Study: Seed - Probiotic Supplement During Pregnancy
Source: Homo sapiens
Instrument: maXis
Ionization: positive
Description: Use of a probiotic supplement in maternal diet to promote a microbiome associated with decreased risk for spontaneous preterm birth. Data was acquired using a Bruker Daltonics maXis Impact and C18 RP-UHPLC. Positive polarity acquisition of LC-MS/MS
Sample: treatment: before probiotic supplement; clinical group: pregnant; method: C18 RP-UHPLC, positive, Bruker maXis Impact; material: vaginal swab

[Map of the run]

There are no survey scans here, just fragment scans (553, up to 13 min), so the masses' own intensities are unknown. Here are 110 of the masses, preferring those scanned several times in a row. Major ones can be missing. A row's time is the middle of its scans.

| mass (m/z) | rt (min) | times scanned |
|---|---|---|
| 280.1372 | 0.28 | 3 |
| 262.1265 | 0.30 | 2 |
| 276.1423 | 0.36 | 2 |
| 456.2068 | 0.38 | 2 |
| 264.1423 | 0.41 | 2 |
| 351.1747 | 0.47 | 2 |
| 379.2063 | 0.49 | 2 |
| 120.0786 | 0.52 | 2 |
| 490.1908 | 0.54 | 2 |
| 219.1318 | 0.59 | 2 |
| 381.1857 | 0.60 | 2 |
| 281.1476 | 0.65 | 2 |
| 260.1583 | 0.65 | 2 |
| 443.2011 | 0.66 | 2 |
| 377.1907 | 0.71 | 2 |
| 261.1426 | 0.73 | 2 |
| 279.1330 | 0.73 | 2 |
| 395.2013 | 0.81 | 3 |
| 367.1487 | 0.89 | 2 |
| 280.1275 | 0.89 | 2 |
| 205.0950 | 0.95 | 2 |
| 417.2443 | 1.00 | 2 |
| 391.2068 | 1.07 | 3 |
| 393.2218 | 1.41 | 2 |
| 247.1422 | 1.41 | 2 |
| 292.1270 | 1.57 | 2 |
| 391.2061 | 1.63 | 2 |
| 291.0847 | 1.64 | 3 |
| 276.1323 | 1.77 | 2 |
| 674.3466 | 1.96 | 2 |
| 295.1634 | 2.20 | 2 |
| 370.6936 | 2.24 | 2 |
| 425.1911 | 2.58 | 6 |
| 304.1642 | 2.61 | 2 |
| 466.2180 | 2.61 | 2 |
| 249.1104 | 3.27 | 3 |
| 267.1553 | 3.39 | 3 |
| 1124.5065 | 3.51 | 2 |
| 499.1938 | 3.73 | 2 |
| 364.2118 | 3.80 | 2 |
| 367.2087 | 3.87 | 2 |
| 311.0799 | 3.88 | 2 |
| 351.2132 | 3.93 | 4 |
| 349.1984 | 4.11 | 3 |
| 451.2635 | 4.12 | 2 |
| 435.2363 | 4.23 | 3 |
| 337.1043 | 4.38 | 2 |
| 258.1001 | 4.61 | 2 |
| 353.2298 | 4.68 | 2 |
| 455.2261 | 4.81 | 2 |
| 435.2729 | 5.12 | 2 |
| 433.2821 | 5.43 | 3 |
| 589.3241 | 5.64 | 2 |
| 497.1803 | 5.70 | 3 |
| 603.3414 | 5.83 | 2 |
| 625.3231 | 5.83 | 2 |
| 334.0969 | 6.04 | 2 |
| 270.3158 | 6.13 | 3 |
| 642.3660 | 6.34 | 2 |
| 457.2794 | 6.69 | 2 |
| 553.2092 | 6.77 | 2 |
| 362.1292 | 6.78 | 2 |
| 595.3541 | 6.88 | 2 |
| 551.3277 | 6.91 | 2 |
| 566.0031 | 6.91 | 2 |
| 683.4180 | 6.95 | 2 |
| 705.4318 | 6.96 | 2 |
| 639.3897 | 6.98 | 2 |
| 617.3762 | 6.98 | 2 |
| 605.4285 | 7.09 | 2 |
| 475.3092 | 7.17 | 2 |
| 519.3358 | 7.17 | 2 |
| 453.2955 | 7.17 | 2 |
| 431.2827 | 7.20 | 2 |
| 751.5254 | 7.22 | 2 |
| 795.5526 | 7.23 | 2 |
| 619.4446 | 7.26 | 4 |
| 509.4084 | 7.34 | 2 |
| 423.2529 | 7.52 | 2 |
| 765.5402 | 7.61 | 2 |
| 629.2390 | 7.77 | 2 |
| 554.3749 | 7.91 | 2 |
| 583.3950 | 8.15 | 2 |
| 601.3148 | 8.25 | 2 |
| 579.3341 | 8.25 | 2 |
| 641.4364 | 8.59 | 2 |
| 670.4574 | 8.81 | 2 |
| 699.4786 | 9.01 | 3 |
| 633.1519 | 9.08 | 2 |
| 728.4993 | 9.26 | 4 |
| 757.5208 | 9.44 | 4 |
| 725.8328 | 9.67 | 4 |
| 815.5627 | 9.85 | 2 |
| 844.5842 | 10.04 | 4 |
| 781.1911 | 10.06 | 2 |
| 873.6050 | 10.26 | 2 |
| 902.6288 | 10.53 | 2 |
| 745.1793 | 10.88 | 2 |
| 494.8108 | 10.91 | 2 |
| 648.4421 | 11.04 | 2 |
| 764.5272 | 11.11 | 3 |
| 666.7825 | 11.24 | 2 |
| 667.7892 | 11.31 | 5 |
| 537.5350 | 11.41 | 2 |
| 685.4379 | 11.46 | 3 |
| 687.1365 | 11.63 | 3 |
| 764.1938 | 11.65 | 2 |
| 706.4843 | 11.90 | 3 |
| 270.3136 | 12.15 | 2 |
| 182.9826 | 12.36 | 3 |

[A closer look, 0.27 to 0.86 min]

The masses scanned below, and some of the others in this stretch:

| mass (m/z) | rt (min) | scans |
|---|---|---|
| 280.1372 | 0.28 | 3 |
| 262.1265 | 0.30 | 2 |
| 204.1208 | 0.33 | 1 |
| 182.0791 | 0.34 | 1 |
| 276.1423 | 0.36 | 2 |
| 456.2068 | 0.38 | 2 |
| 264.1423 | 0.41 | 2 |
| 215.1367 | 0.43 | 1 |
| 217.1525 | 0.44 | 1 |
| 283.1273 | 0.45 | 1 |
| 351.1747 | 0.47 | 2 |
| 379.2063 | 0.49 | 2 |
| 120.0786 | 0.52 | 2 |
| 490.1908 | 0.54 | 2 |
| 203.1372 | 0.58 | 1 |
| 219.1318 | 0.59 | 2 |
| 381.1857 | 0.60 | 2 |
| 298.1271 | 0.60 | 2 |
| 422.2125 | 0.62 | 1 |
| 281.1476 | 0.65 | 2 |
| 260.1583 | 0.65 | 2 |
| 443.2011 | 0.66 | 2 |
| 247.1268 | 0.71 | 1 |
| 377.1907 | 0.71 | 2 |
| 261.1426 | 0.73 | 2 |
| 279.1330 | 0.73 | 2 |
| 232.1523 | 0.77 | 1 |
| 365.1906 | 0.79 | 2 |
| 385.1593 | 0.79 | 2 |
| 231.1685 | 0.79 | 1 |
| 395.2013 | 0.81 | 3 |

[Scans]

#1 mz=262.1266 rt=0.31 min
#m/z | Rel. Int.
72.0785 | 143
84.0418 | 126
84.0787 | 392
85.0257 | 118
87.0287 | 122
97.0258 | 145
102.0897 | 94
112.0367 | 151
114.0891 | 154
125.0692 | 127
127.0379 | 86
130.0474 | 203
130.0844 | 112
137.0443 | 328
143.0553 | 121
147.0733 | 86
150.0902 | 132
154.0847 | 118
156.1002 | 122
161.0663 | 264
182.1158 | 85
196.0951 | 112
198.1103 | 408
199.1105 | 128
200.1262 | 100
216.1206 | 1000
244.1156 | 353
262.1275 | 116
Ion formula C11H20NO6+; adduct and structure open. Likely class: Carboxylic acids and derivatives.
Chance of each structure for C11H21NO7 [M+H-H2O]+: CC(C)C(NCC(=O)C(O)C(O)C(O)CO)C(=O)O 14%; N-(1-deoxy-fructopyranos-1-yl)-valine betaine, CC(C)C(NCC1(O)OCC(O)C(O)C1O)C(=O)O 8%; N-(1-Deoxy-1-fructosyl)valine, CC(C)C(NCC1(O)OC(CO)C(O)C1O)C(=O)O 7%; not listed 71%
Assigned peaks: 72.0785 C4H10N+ (C7H10O6 lost); 84.0418 C4H6NO+ (C7H14O5 lost); 84.0787 C5H10N+ (C6H10O6 lost); 85.0257 C4H5O2+ (C7H15NO4 lost); 97.0258 C5H5O2+ (C6H15NO4 lost); 102.0897 C5H12NO+ (C6H8O5 lost); 112.0367 C5H6NO2+ (C6H14O4 lost); 114.0891 C6H12NO+ (C5H8O5 lost); 127.0379 C6H7O3+ (C5H13NO3 lost); 130.0474 C5H8NO3+ (C6H12O3 lost); 130.0844 C6H12NO2+ (C5H8O4 lost); 137.0443 C4H9O5+ (C7H11NO lost); 150.0902 C9H12NO+; 154.0847 C8H12NO2+ (C3H8O4 lost); 156.1002 C8H14NO2+ (C3H6O4 lost); 182.1158 C10H16NO2+ (CH4O4 lost); 196.0951 C10H14NO3+; 198.1103 C10H16NO3+ (CH2O2 + H2O lost); 200.1262 C10H18NO3+ (CH2O3 lost); 216.1206 C10H18NO4+ (CH2O2 lost); 244.1156 C11H18NO5+ (H2O lost); 262.1275 precursor

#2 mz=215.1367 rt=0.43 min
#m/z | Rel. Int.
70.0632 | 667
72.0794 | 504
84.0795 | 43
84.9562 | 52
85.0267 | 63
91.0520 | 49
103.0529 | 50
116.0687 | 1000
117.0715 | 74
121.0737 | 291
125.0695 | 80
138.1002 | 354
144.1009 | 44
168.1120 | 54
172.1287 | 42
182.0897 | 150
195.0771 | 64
Likely formula C10H18N2O3 ([M+H]+, ion C10H19N2O3+). Likely class: Carboxylic acids and derivatives.
Assigned peaks: 70.0632 C4H8N+ (C6H11NO3 lost); 72.0794 C4H10N+ (C6H9NO3 lost); 84.0795 C5H10N+ (C5H9NO3 lost); 85.0267 C4H5O2+ (C6H14N2O lost); 91.0520 C7H7+; 103.0529 C8H7+; 116.0687 C5H10NO2+ (C5H9NO lost); 121.0737 C7H9N2+; 125.0695 C6H9N2O+ (C4H10O2 lost); 144.1009 C7H14NO2+ (C3H5NO lost)

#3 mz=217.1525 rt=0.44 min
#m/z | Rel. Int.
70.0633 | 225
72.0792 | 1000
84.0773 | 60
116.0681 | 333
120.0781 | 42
Likely formula C10H20N2O3 ([M+H]+, ion C10H21N2O3+). Likely class: Carboxylic acids and derivatives.
Chance of each structure for C10H20N2O3 [M+H]+: Valylvaline, CC(C)C(N)C(=O)NC(C(=O)O)C(C)C 16%; not listed 84%
Assigned peaks: 70.0633 C4H8N+ (C6H13NO3 lost); 72.0792 C4H10N+ (C6H11NO3 lost); 116.0681 C5H10NO2+ (C5H11NO lost); 120.0781 C8H10N+

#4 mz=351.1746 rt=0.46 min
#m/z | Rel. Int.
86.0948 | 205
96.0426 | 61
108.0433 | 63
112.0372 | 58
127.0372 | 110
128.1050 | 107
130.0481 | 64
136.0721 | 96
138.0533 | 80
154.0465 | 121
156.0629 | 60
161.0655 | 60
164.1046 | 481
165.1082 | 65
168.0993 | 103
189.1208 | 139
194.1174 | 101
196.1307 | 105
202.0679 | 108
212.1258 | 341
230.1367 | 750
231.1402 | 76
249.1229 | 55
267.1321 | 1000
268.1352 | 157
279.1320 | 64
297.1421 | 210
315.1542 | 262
Likely formula C14H26N2O8 ([M+H]+, ion C14H27N2O8+). Likely class: Carboxylic acids and derivatives.
Chance of each structure for C14H26N2O8 [M+H]+: CC(C)CC(NCC(=O)C(O)C(O)C(O)CO)C(=O)NCC(=O)O (in silico) 10%; CCC(C)C(NCC(=O)C(O)C(O)C(O)CO)C(=O)NCC(=O)O (in silico) 4%; not listed 86%
Assigned peaks: 86.0948 C5H12N+; 96.0426 C5H6NO+; 108.0433 C6H6NO+; 112.0372 C5H6NO2+; 127.0372 C6H7O3+; 128.1050 C7H14NO+; 130.0481 C5H8NO3+; 138.0533 C7H8NO2+; 154.0465 C7H8NO3+; 156.0629 C7H10NO3+ (C7H17NO5 lost); 164.1046 C10H14NO+; 168.0993 C9H14NO2+ (C5H13NO6 lost); 189.1208 C8H17N2O3+ (C6H10O5 lost); 194.1174 C11H16NO2+; 196.1307 C11H18NO2+ (C3H9NO6 lost); 202.0679 C8H12NO5+ (C6H15NO3 lost); 212.1258 C11H18NO3+ (C3H9NO5 lost); 230.1367 C11H20NO4+ (C3H7NO4 lost); 249.1229 C13H17N2O3+; 267.1321 C13H19N2O4+; 279.1320 C14H19N2O4+; 297.1421 C14H21N2O5+ (3 H2O lost); 315.1542 C14H23N2O6+ (2 H2O lost)

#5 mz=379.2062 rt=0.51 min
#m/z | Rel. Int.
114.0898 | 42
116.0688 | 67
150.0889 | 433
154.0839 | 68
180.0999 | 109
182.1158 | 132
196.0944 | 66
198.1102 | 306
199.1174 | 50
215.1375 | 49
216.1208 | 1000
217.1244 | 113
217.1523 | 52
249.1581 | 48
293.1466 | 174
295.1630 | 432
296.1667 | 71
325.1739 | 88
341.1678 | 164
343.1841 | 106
Likely formula C16H30N2O8 ([M+H]+, ion C16H31N2O8+). Likely class: Carboxylic acids and derivatives.
Chance of each structure for C16H30N2O8 [M+H]+: CC(C)C(NC(=O)C(NCC(=O)C(O)C(O)C(O)CO)C(C)C)C(=O)O (in silico) 10%; CC(C)C(NC(=O)C(NCC1(O)OCC(O)C(O)C1O)C(C)C)C(=O)O (in silico) 4%; not listed 86%
Assigned peaks: 114.0898 C6H12NO+; 116.0688 C5H10NO2+; 150.0889 C9H12NO+; 154.0839 C8H12NO2+; 180.0999 C10H14NO2+; 182.1158 C10H16NO2+ (C6H15NO6 lost); 196.0944 C10H14NO3+; 198.1102 C10H16NO3+ (C6H15NO5 lost); 215.1375 C10H19N2O3+ (C6H12O5 lost); 216.1208 C10H18NO4+ (C6H13NO4 lost); 217.1523 C10H21N2O3+ (C6H10O5 lost); 249.1581 C14H21N2O2+; 293.1466 C15H21N2O4+; 295.1630 C15H23N2O4+; 325.1739 C16H25N2O5+ (3 H2O lost); 343.1841 C16H27N2O6+ (2 H2O lost)

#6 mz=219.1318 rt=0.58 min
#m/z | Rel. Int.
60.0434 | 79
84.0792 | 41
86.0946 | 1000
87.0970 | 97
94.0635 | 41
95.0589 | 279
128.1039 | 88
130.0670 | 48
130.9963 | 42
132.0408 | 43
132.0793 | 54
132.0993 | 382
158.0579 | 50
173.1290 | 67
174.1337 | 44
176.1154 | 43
Ion formula C9H19N2O4+; adduct and structure open. Likely class: Carboxylic acids and derivatives.
Assigned peaks: 60.0434 C2H6NO+ (C7H13NO3 lost); 84.0792 C5H10N+ (C4H9NO4 lost); 86.0946 C5H12N+ (C4H7NO4 lost); 94.0635 C6H8N+; 95.0589 C5H7N2+; 128.1039 C7H14NO+ (C2H5NO3 lost); 132.0993 C6H14NO2+ (C3H5NO2 lost)

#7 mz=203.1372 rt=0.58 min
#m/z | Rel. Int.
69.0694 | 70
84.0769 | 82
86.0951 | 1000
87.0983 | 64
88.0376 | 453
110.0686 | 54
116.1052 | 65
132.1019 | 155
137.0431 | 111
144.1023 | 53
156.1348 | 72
Likely formula C9H18N2O3 ([M+H]+, ion C9H19N2O3+). Likely class: Carboxylic acids and derivatives.
Chance of each structure for C9H18N2O3 [M+H]+: Ala-Leu, CC(C)CC(NC(=O)C(C)N)C(=O)O 50%; Ala-Ile, CCC(C)C(NC(=O)C(C)N)C(=O)O 10%; not listed 40%
Assigned peaks: 69.0694 C5H9+ (C4H10N2O3 lost); 86.0951 C5H12N+ (C4H7NO3 lost); 88.0376 C3H6NO2+ (C6H13NO lost); 116.1052 C6H14NO+ (C3H5NO2 lost); 132.1019 C6H14NO2+ (C3H5NO lost)

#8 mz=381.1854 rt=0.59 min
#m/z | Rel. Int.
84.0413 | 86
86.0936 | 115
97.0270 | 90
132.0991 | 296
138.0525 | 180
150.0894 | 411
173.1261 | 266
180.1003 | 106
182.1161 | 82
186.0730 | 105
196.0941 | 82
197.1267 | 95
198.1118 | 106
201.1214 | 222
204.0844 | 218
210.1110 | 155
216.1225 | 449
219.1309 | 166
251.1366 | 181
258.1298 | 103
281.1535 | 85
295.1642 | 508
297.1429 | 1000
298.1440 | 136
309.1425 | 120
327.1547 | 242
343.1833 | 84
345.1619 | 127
Likely formula C15H28N2O9 ([M+H]+, ion C15H29N2O9+).
Assigned peaks: 86.0936 C5H12N+; 97.0270 C5H5O2+; 132.0991 C6H14NO2+; 138.0525 C7H8NO2+; 150.0894 C9H12NO+; 173.1261 C8H17N2O2+; 180.1003 C10H14NO2+; 182.1161 C10H16NO2+ (C5H13NO7 lost); 186.0730 C8H12NO4+ (C7H17NO5 lost); 196.0941 C10H14NO3+; 197.1267 C10H17N2O2+ (C5H12O7 lost); 198.1118 C10H16NO3+ (C5H13NO6 lost); 201.1214 C9H17N2O3+ (C6H12O6 lost); 204.0844 C8H14NO5+ (C7H15NO4 lost); 216.1225 C10H18NO4+ (C5H11NO5 lost); 219.1309 C9H19N2O4+ (C6H10O5 lost); 251.1366 C13H19N2O3+; 258.1298 C12H20NO5+ (C3H9NO4 lost); 281.1535 C12H25O7+ (C3H4N2O2 lost); 297.1429 C14H21N2O5+; 309.1425 C15H21N2O5+; 327.1547 C15H23N2O6+ (3 H2O lost); 345.1619 C15H25N2O7+ (2 H2O lost)

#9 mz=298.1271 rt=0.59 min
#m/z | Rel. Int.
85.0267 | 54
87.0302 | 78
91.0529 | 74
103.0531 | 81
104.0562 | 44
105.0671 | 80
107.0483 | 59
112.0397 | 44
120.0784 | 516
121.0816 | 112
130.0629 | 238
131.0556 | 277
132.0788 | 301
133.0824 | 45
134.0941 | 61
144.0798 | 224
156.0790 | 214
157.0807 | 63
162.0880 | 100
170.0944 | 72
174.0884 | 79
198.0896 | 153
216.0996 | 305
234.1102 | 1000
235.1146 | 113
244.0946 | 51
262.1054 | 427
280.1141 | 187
Likely formula C14H19NO6 ([M+H]+, ion C14H20NO6+). Likely class: Carboxylic acids and derivatives.
Chance of each structure for C14H19NO6 [M+H]+: O=C(O)C(Cc1ccccc1)NCC1(O)OCC(O)C1O 28%; O=CC(NC(Cc1ccccc1)C(=O)O)C(O)C(O)CO (in silico) 5%; O=C(O)C(Cc1ccccc1)N=CC(O)C(O)C(O)CO (in silico) 3%; not listed 64%
Assigned peaks: 85.0267 C4H5O2+; 91.0529 C7H7+; 103.0531 C8H7+ (C6H13NO6 lost); 105.0671 C8H9+ (C6H11NO6 lost); 107.0483 C7H7O+ (C7H13NO5 lost); 112.0397 C5H6NO2+ (C9H14O4 lost); 120.0784 C8H10N+ (C6H10O6 lost); 130.0629 C9H8N+ (C5H12O6 lost); 132.0788 C9H10N+ (C5H10O6 lost); 134.0941 C9H12N+ (C5H8O6 lost); 144.0798 C10H10N+ (C4H10O6 lost); 156.0790 C11H10N+; 162.0880 C10H12NO+ (C4H8O5 lost); 170.0944 C12H12N+; 174.0884 C11H12NO+ (C3H8O5 lost); 198.0896 C13H12NO+; 216.0996 C13H14NO2+; 234.1102 C13H16NO3+ (CH2O2 + H2O lost); 244.0946 C14H14NO3+ (3 H2O lost); 262.1054 C14H16NO4+ (2 H2O lost); 280.1141 C14H18NO5+ (H2O lost)

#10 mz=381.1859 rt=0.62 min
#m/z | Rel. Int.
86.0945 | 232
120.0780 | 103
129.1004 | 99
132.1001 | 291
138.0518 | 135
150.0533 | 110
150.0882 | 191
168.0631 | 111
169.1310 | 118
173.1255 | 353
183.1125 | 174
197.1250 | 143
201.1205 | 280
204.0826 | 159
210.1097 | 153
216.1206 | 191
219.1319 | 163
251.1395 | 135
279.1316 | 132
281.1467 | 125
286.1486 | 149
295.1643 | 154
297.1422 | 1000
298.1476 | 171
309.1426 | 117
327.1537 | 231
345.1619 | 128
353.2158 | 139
Likely formula C15H28N2O9 ([M+H]+, ion C15H29N2O9+).
Assigned peaks: 86.0945 C5H12N+; 120.0780 C8H10N+; 129.1004 C6H13N2O+; 132.1001 C6H14NO2+; 138.0518 C7H8NO2+; 150.0533 C8H8NO2+; 150.0882 C9H12NO+; 168.0631 C8H10NO3+; 169.1310 C9H17N2O+; 173.1255 C8H17N2O2+; 183.1125 C9H15N2O2+ (C6H14O7 lost); 197.1250 C10H17N2O2+ (C5H12O7 lost); 201.1205 C9H17N2O3+ (C6H12O6 lost); 204.0826 C8H14NO5+ (C7H15NO4 lost); 216.1206 C10H18NO4+ (C5H11NO5 lost); 219.1319 C9H19N2O4+ (C6H10O5 lost); 279.1316 C14H19N2O4+; 281.1467 C14H21N2O4+; 286.1486 C10H24NO8+ (C5H5NO lost); 297.1422 C14H21N2O5+; 309.1426 C15H21N2O5+; 327.1537 C15H23N2O6+ (3 H2O lost); 345.1619 C15H25N2O7+ (2 H2O lost)

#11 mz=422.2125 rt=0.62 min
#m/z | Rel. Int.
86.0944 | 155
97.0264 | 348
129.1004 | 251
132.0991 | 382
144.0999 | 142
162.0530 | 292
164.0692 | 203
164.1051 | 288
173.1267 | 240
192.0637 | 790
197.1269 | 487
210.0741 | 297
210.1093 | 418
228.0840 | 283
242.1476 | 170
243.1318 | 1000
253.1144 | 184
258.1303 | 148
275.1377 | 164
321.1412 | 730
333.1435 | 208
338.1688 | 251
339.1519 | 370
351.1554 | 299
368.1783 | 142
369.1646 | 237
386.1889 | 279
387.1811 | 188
Tentative composition C17H32N3O9+. Another ion of the same compound would help confirm this.
Assigned peaks: 86.0944 C5H12N+; 97.0264 C5H5O2+; 129.1004 C6H13N2O+; 132.0991 C6H14NO2+; 144.0999 C7H14NO2+; 162.0530 C9H8NO2+; 164.0692 C9H10NO2+; 164.1051 C10H14NO+; 173.1267 C8H17N2O2+; 192.0637 C10H10NO3+; 197.1269 C10H17N2O2+; 210.0741 C10H12NO4+; 210.1093 C11H16NO3+; 228.0840 C10H14NO5+ (C7H18N2O4 lost); 242.1476 C11H20N3O3+ (C6H12O6 lost); 243.1318 C11H19N2O4+ (C6H13NO5 lost); 258.1303 C12H20NO5+ (C5H12N2O4 lost); 275.1377 C15H19N2O3+; 321.1412 C16H21N2O5+; 333.1435 C17H21N2O5+; 338.1688 C16H24N3O5+; 339.1519 C16H23N2O6+; 351.1554 C17H23N2O6+; 368.1783 C17H26N3O6+ (3 H2O lost); 369.1646 C17H25N2O7+ (2 H2O + NH3 lost); 386.1889 C17H28N3O7+ (2 H2O lost)

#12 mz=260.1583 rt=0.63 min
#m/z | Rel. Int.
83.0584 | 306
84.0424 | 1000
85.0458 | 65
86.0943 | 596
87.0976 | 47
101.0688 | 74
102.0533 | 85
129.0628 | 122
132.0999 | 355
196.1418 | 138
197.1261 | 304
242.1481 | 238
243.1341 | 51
[M+H]+ of C11H21N3O4; a weak lead is Gln-Leu, CC(C)CC(NC(=O)C(N)CCC(N)=O)C(=O)O or something close to it. Likely class: Carboxylic acids and derivatives.
Assigned peaks: 83.0584 C4H7N2+ (C7H15NO4 lost); 84.0424 C4H6NO+ (C7H16N2O3 lost); 86.0943 C5H12N+ (C6H10N2O4 lost); 101.0688 C4H9N2O+ (C7H13NO3 lost); 102.0533 C4H8NO2+ (C7H14N2O2 lost); 129.0628 C5H9N2O2+ (C6H13NO2 lost); 132.0999 C6H14NO2+ (C5H8N2O2 lost); 196.1418 C10H18N3O+ (CH2O2 + H2O lost); 197.1261 C10H17N2O2+ (CH5NO2 lost); 242.1481 C11H20N3O3+ (H2O lost); 243.1341 C11H19N2O4+ (NH3 lost)

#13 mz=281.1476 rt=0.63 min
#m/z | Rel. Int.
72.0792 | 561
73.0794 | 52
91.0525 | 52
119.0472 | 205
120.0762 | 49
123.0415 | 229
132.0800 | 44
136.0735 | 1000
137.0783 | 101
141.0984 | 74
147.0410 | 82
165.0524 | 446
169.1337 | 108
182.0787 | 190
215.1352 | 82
Likely Val-Tyr, CC(C)C(N)C(=O)NC(Cc1ccc(O)cc1)C(=O)O or a close isomer (C14H20N2O4, [M+H]+). Likely class: Carboxylic acids and derivatives.
Assigned peaks: 72.0792 C4H10N+; 91.0525 C7H7+ (C7H14N2O4 lost); 119.0472 C8H7O+ (C6H14N2O3 lost); 123.0415 C7H7O2+ (C7H14N2O2 lost); 132.0800 C9H10N+ (C5H11NO4 lost); 136.0735 C8H10NO+ (C6H11NO3 lost); 147.0410 C9H7O2+ (C5H14N2O2 lost); 165.0524 C9H9O3+ (C5H12N2O lost); 169.1337 C9H17N2O+ (C5H4O3 lost); 182.0787 C9H12NO3+ (C5H9NO lost); 215.1352 C10H19N2O3+ (C4H2O lost)

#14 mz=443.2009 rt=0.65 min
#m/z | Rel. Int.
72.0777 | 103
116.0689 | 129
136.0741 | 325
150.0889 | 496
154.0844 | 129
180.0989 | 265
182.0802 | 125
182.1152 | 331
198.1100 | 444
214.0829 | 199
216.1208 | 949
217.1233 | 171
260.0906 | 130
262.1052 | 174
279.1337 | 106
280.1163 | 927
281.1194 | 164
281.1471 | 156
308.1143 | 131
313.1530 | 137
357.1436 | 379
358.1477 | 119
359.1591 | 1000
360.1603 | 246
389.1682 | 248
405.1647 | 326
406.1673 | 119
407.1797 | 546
Likely formula C20H30N2O9 ([M+H]+, ion C20H31N2O9+). Likely class: Carboxylic acids and derivatives.
Chance of each structure for C20H30N2O9 [M+H]+: CC(C)C(NCC1(O)OCC(O)C(O)C1O)C(=O)NC(Cc1ccc(O)cc1)C(=O)O 19%; CC(C)C(NCC(=O)C(O)C(O)C(O)CO)C(=O)NC(Cc1ccc(O)cc1)C(=O)O (in silico) 5%; not listed 76%
Assigned peaks: 116.0689 C5H10NO2+; 136.0741 C8H10NO+; 150.0889 C9H12NO+; 154.0844 C8H12NO2+; 180.0989 C10H14NO2+; 182.0802 C9H12NO3+; 182.1152 C10H16NO2+; 198.1100 C10H16NO3+; 214.0829 C13H12NO2+; 216.1208 C10H18NO4+; 262.1052 C14H16NO4+ (C6H15NO5 lost); 280.1163 C14H18NO5+ (C6H13NO4 lost); 281.1471 C14H21N2O4+ (C6H10O5 lost); 313.1530 C18H21N2O3+; 357.1436 C19H21N2O5+; 359.1591 C19H23N2O5+; 389.1682 C20H25N2O6+ (3 H2O lost); 407.1797 C20H27N2O7+ (2 H2O lost)

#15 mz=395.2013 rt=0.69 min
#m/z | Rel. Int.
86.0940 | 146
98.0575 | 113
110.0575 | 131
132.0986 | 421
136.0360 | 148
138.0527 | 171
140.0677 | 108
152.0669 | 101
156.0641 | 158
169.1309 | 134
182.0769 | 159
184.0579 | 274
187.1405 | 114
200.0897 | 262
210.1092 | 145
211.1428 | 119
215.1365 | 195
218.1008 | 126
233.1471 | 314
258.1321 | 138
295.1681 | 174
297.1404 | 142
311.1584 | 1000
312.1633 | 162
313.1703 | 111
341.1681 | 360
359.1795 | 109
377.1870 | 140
Likely formula C16H30N2O9 ([M+H]+, ion C16H31N2O9+). Likely class: Carboxylic acids and derivatives.
Assigned peaks: 86.0940 C5H12N+; 98.0575 C5H8NO+; 110.0575 C6H8NO+; 132.0986 C6H14NO2+; 136.0360 C7H6NO2+; 138.0527 C7H8NO2+; 140.0677 C7H10NO2+; 156.0641 C7H10NO3+; 169.1309 C9H17N2O+; 184.0579 C8H10NO4+; 187.1405 C9H19N2O2+; 200.0897 C9H14NO4+ (C7H17NO5 lost); 210.1092 C11H16NO3+; 211.1428 C11H19N2O2+ (C5H12O7 lost); 215.1365 C10H19N2O3+ (C6H12O6 lost); 218.1008 C9H16NO5+ (C7H15NO4 lost); 233.1471 C10H21N2O4+ (C6H10O5 lost); 258.1321 C12H20NO5+ (C4H11NO4 lost); 297.1404 C14H21N2O5+; 311.1584 C15H23N2O5+; 313.1703 C15H25N2O5+; 341.1681 C16H25N2O6+ (3 H2O lost); 359.1795 C16H27N2O7+ (2 H2O lost); 377.1870 C16H29N2O8+ (H2O lost)

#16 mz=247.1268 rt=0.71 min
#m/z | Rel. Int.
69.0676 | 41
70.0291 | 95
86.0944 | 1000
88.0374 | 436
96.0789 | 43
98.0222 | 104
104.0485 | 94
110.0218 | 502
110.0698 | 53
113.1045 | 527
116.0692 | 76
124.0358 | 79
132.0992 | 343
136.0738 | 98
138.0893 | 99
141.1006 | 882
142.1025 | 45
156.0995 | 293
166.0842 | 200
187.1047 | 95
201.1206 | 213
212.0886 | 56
[M+H]+ of C10H18N2O5. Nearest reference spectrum aspartylleucine, CC(C)CC(NC(=O)C(N)CC(=O)O)C(=O)O; the fit is partial, so an isomer is as likely. (Organic acids and derivatives / Carboxylic acids and derivatives).
Assigned peaks: 69.0676 C5H9+ (C5H10N2O5 lost); 70.0291 C3H4NO+ (C7H15NO4 lost); 86.0944 C5H12N+ (C5H7NO5 lost); 88.0374 C3H6NO2+ (C7H13NO3 lost); 98.0222 C4H4NO2+ (C6H15NO3 lost); 104.0485 C7H6N+; 110.0218 C5H4NO2+; 113.1045 C6H13N2+ (C4H6O5 lost); 116.0692 C5H10NO2+ (C5H9NO3 lost); 132.0992 C6H14NO2+ (C4H5NO3 lost); 141.1006 C7H13N2O+ (C3H6O4 lost); 156.0995 C8H14NO2+ (C2H5NO3 lost); 166.0842 C9H12NO2+; 187.1047 C8H15N2O3+ (C2H4O2 lost); 201.1206 C9H17N2O3+ (CH2O2 lost); 212.0886 C10H14NO4+ (H2O + NH3 lost)

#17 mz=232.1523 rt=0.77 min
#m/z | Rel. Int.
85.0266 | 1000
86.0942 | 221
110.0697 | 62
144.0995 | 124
Ion formula C11H22NO4+; adduct and structure open. Likely class: Fatty Acyls.
Assigned peaks: 85.0266 C4H5O2+ (C7H17NO2 lost); 86.0942 C5H12N+ (C6H10O4 lost); 144.0995 C7H14NO2+ (C4H8O2 lost)

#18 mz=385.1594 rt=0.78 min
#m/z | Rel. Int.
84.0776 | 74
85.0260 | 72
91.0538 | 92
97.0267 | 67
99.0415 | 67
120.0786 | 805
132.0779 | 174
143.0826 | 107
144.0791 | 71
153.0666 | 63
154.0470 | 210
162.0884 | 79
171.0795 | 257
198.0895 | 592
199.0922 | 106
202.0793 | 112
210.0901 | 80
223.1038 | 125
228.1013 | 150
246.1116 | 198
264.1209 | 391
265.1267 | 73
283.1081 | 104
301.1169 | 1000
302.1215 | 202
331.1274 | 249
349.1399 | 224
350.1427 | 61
Likely formula C17H24N2O8 ([M+H]+, ion C17H25N2O8+). Likely class: Carboxylic acids and derivatives.
Chance of each structure for C17H24N2O8 [M+H]+: O=C(O)CNC(=O)C(Cc1ccccc1)NCC(=O)C(O)C(O)C(O)CO (in silico) 9%; O=C(O)CNC(=O)C(Cc1ccccc1)NCC1(O)OC(CO)C(O)C1O (in silico) 6%; not listed 85%
Assigned peaks: 85.0260 C4H5O2+; 91.0538 C7H7+; 97.0267 C5H5O2+; 99.0415 C5H7O2+; 120.0786 C8H10N+; 132.0779 C9H10N+; 143.0826 C11H11+; 144.0791 C10H10N+; 153.0666 C12H9+; 154.0470 C7H8NO3+; 162.0884 C10H12NO+; 171.0795 C12H11O+; 198.0895 C13H12NO+; 210.0901 C14H12NO+; 223.1038 C11H15N2O3+ (C6H10O5 lost); 228.1013 C14H14NO2+; 246.1116 C14H16NO3+ (C3H9NO5 lost); 264.1209 C14H18NO4+ (C3H7NO4 lost); 283.1081 C9H19N2O8+ (C8H6 lost); 301.1169 C16H17N2O4+; 331.1274 C17H19N2O5+ (3 H2O lost)

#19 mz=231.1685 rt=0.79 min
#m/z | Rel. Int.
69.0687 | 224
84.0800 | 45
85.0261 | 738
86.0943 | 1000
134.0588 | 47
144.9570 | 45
Likely formula C11H22N2O3 ([M+H]+, ion C11H23N2O3+). Likely class: Carboxylic acids and derivatives.
Chance of each structure for C11H22N2O3 [M+H]+: H-Ile-Val-OH, CCC(C)C(N)C(=O)NC(C(=O)O)C(C)C 11%; Leucylvaline, CC(C)CC(N)C(=O)NC(C(=O)O)C(C)C 5%; not listed 84%
Assigned peaks: 69.0687 C5H9+ (C6H14N2O3 lost); 84.0800 C5H10N+ (C6H13NO3 lost); 85.0261 C4H5O2+ (C7H18N2O lost); 86.0943 C5H12N+ (C6H11NO3 lost)

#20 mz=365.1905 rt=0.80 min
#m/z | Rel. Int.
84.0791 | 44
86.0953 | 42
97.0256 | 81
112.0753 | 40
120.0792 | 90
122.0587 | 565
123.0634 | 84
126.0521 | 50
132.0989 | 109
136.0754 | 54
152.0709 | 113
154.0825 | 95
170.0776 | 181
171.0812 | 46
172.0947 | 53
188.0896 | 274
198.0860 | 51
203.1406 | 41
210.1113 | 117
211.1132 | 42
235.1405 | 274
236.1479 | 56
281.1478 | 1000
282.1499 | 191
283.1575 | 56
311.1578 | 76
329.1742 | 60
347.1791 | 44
Likely formula C15H28N2O8 ([M+H]+, ion C15H29N2O8+). Likely class: Carboxylic acids and derivatives.
Chance of each structure for C15H28N2O8 [M+H]+: CC(C)CC(NC(=O)C(C)NCC(=O)C(O)C(O)C(O)CO)C(=O)O (in silico) 8%; CC(C)CC(NC(=O)C(C)NC(C=O)C(O)C(O)C(O)CO)C(=O)O (in silico) 4%; not listed 88%
Assigned peaks: 84.0791 C5H10N+; 86.0953 C5H12N+; 97.0256 C5H5O2+; 112.0753 C6H10NO+; 120.0792 C8H10N+; 122.0587 C7H8NO+; 126.0521 C6H8NO2+; 132.0989 C6H14NO2+; 136.0754 C8H10NO+; 170.0776 C8H12NO3+ (C7H17NO5 lost); 172.0947 C8H14NO3+ (C7H15NO5 lost); 188.0896 C8H14NO4+ (C7H15NO4 lost); 203.1406 C14H19O+; 235.1405 C13H19N2O2+; 236.1479 C10H22NO5+ (C5H7NO3 lost); 281.1478 C14H21N2O4+; 311.1578 C15H23N2O5+ (3 H2O lost); 347.1791 C15H27N2O7+ (H2O lost)

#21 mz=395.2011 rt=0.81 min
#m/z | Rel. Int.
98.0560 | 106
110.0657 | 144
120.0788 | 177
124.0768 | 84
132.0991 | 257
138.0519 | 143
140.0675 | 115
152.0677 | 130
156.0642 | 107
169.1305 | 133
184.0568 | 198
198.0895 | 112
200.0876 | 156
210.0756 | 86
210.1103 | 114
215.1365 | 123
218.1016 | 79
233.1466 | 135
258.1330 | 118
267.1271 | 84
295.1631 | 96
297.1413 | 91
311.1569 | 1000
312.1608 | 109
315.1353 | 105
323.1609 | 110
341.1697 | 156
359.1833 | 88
Likely formula C16H30N2O9 ([M+H]+, ion C16H31N2O9+). Likely class: Carboxylic acids and derivatives.
Assigned peaks: 120.0788 C8H10N+; 132.0991 C6H14NO2+; 138.0519 C7H8NO2+; 140.0675 C7H10NO2+; 152.0677 C8H10NO2+; 156.0642 C7H10NO3+; 169.1305 C9H17N2O+; 184.0568 C8H10NO4+; 198.0895 C13H12NO+; 200.0876 C9H14NO4+ (C7H17NO5 lost); 210.0756 C10H12NO4+; 210.1103 C11H16NO3+; 215.1365 C10H19N2O3+ (C6H12O6 lost); 218.1016 C9H16NO5+ (C7H15NO4 lost); 233.1466 C10H21N2O4+ (C6H10O5 lost); 295.1631 C15H23N2O4+; 297.1413 C14H21N2O5+; 311.1569 C15H23N2O5+; 315.1353 C10H23N2O9+ (C6H8 lost); 341.1697 C16H25N2O6+ (3 H2O lost)

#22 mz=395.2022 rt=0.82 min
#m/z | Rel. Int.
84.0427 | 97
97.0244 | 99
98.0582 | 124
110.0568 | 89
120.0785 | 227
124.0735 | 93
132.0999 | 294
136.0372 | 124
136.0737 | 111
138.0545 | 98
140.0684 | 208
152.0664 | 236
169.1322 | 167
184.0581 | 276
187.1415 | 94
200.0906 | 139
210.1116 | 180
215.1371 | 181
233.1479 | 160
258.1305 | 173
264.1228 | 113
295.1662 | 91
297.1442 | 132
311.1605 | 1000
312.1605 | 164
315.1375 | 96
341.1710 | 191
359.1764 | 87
Likely formula C16H30N2O9 ([M+H]+, ion C16H31N2O9+). Likely class: Carboxylic acids and derivatives.
Assigned peaks: 84.0427 C4H6NO+; 98.0582 C5H8NO+; 120.0785 C8H10N+; 124.0735 C7H10NO+; 132.0999 C6H14NO2+; 136.0372 C7H6NO2+; 136.0737 C8H10NO+; 138.0545 C7H8NO2+; 140.0684 C7H10NO2+; 169.1322 C9H17N2O+; 184.0581 C8H10NO4+; 187.1415 C9H19N2O2+; 200.0906 C9H14NO4+ (C7H17NO5 lost); 210.1116 C11H16NO3+; 215.1371 C10H19N2O3+ (C6H12O6 lost); 233.1479 C10H21N2O4+ (C6H10O5 lost); 258.1305 C12H20NO5+ (C4H11NO4 lost); 264.1228 C14H18NO4+; 297.1442 C14H21N2O5+; 311.1605 C15H23N2O5+; 312.1605 C12H26NO8+ (C4H5NO lost); 341.1710 C16H25N2O6+ (3 H2O lost); 359.1764 C16H27N2O7+ (2 H2O lost)

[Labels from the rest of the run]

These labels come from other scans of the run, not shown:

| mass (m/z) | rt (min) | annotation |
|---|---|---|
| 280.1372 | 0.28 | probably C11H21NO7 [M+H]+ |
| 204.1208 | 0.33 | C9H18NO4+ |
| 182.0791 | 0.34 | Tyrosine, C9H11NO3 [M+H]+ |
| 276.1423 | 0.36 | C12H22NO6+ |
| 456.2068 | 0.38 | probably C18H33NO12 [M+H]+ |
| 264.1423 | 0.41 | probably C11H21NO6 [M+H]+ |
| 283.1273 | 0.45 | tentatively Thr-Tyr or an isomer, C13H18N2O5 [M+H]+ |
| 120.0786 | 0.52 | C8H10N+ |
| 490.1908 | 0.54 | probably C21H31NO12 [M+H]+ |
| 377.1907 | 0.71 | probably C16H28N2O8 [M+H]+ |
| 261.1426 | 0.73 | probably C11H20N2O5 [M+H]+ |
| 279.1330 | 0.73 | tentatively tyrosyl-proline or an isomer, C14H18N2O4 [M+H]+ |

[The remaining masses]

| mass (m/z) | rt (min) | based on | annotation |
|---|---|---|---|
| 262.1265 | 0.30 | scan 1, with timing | probably [M+H-H2O]+ of the molecule that gives 280.1372 (C11H21NO7) |
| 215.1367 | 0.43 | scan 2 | probably C10H18N2O3 [M+H]+ |
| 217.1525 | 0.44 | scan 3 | probably C10H20N2O3 [M+H]+ |
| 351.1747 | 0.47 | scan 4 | probably C14H26N2O8 [M+H]+ |
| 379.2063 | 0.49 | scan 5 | probably C16H30N2O8 [M+H]+ |
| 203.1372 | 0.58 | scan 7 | probably C9H18N2O3 [M+H]+ |
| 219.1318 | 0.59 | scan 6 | C9H19N2O4+ |
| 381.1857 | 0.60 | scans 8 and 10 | probably C15H28N2O9 [M+H]+ |
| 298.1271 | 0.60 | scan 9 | probably C14H19NO6 [M+H]+ |
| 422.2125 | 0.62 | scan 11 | tentatively C17H32N3O9+ |
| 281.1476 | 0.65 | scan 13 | likely Val-Tyr or an isomer, C14H20N2O4 [M+H]+ |
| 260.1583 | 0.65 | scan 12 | tentatively Gln-Leu or an isomer, C11H21N3O4 [M+H]+ |
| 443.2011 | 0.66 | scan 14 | probably C20H30N2O9 [M+H]+ |
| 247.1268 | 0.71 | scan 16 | tentatively aspartylleucine or an isomer, C10H18N2O5 [M+H]+ |
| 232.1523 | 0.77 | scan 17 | C11H22NO4+ |
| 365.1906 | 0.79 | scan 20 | probably C15H28N2O8 [M+H]+ |
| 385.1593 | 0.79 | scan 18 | probably C17H24N2O8 [M+H]+ |
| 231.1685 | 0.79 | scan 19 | probably C11H22N2O3 [M+H]+ |
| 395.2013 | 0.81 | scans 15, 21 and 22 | probably C16H30N2O9 [M+H]+ |

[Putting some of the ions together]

- At 0.28 min, 2 masses probably come from one molecule, C11H21NO7: 280.1372 [M+H]+ and 262.1265 [M+H-H2O]+.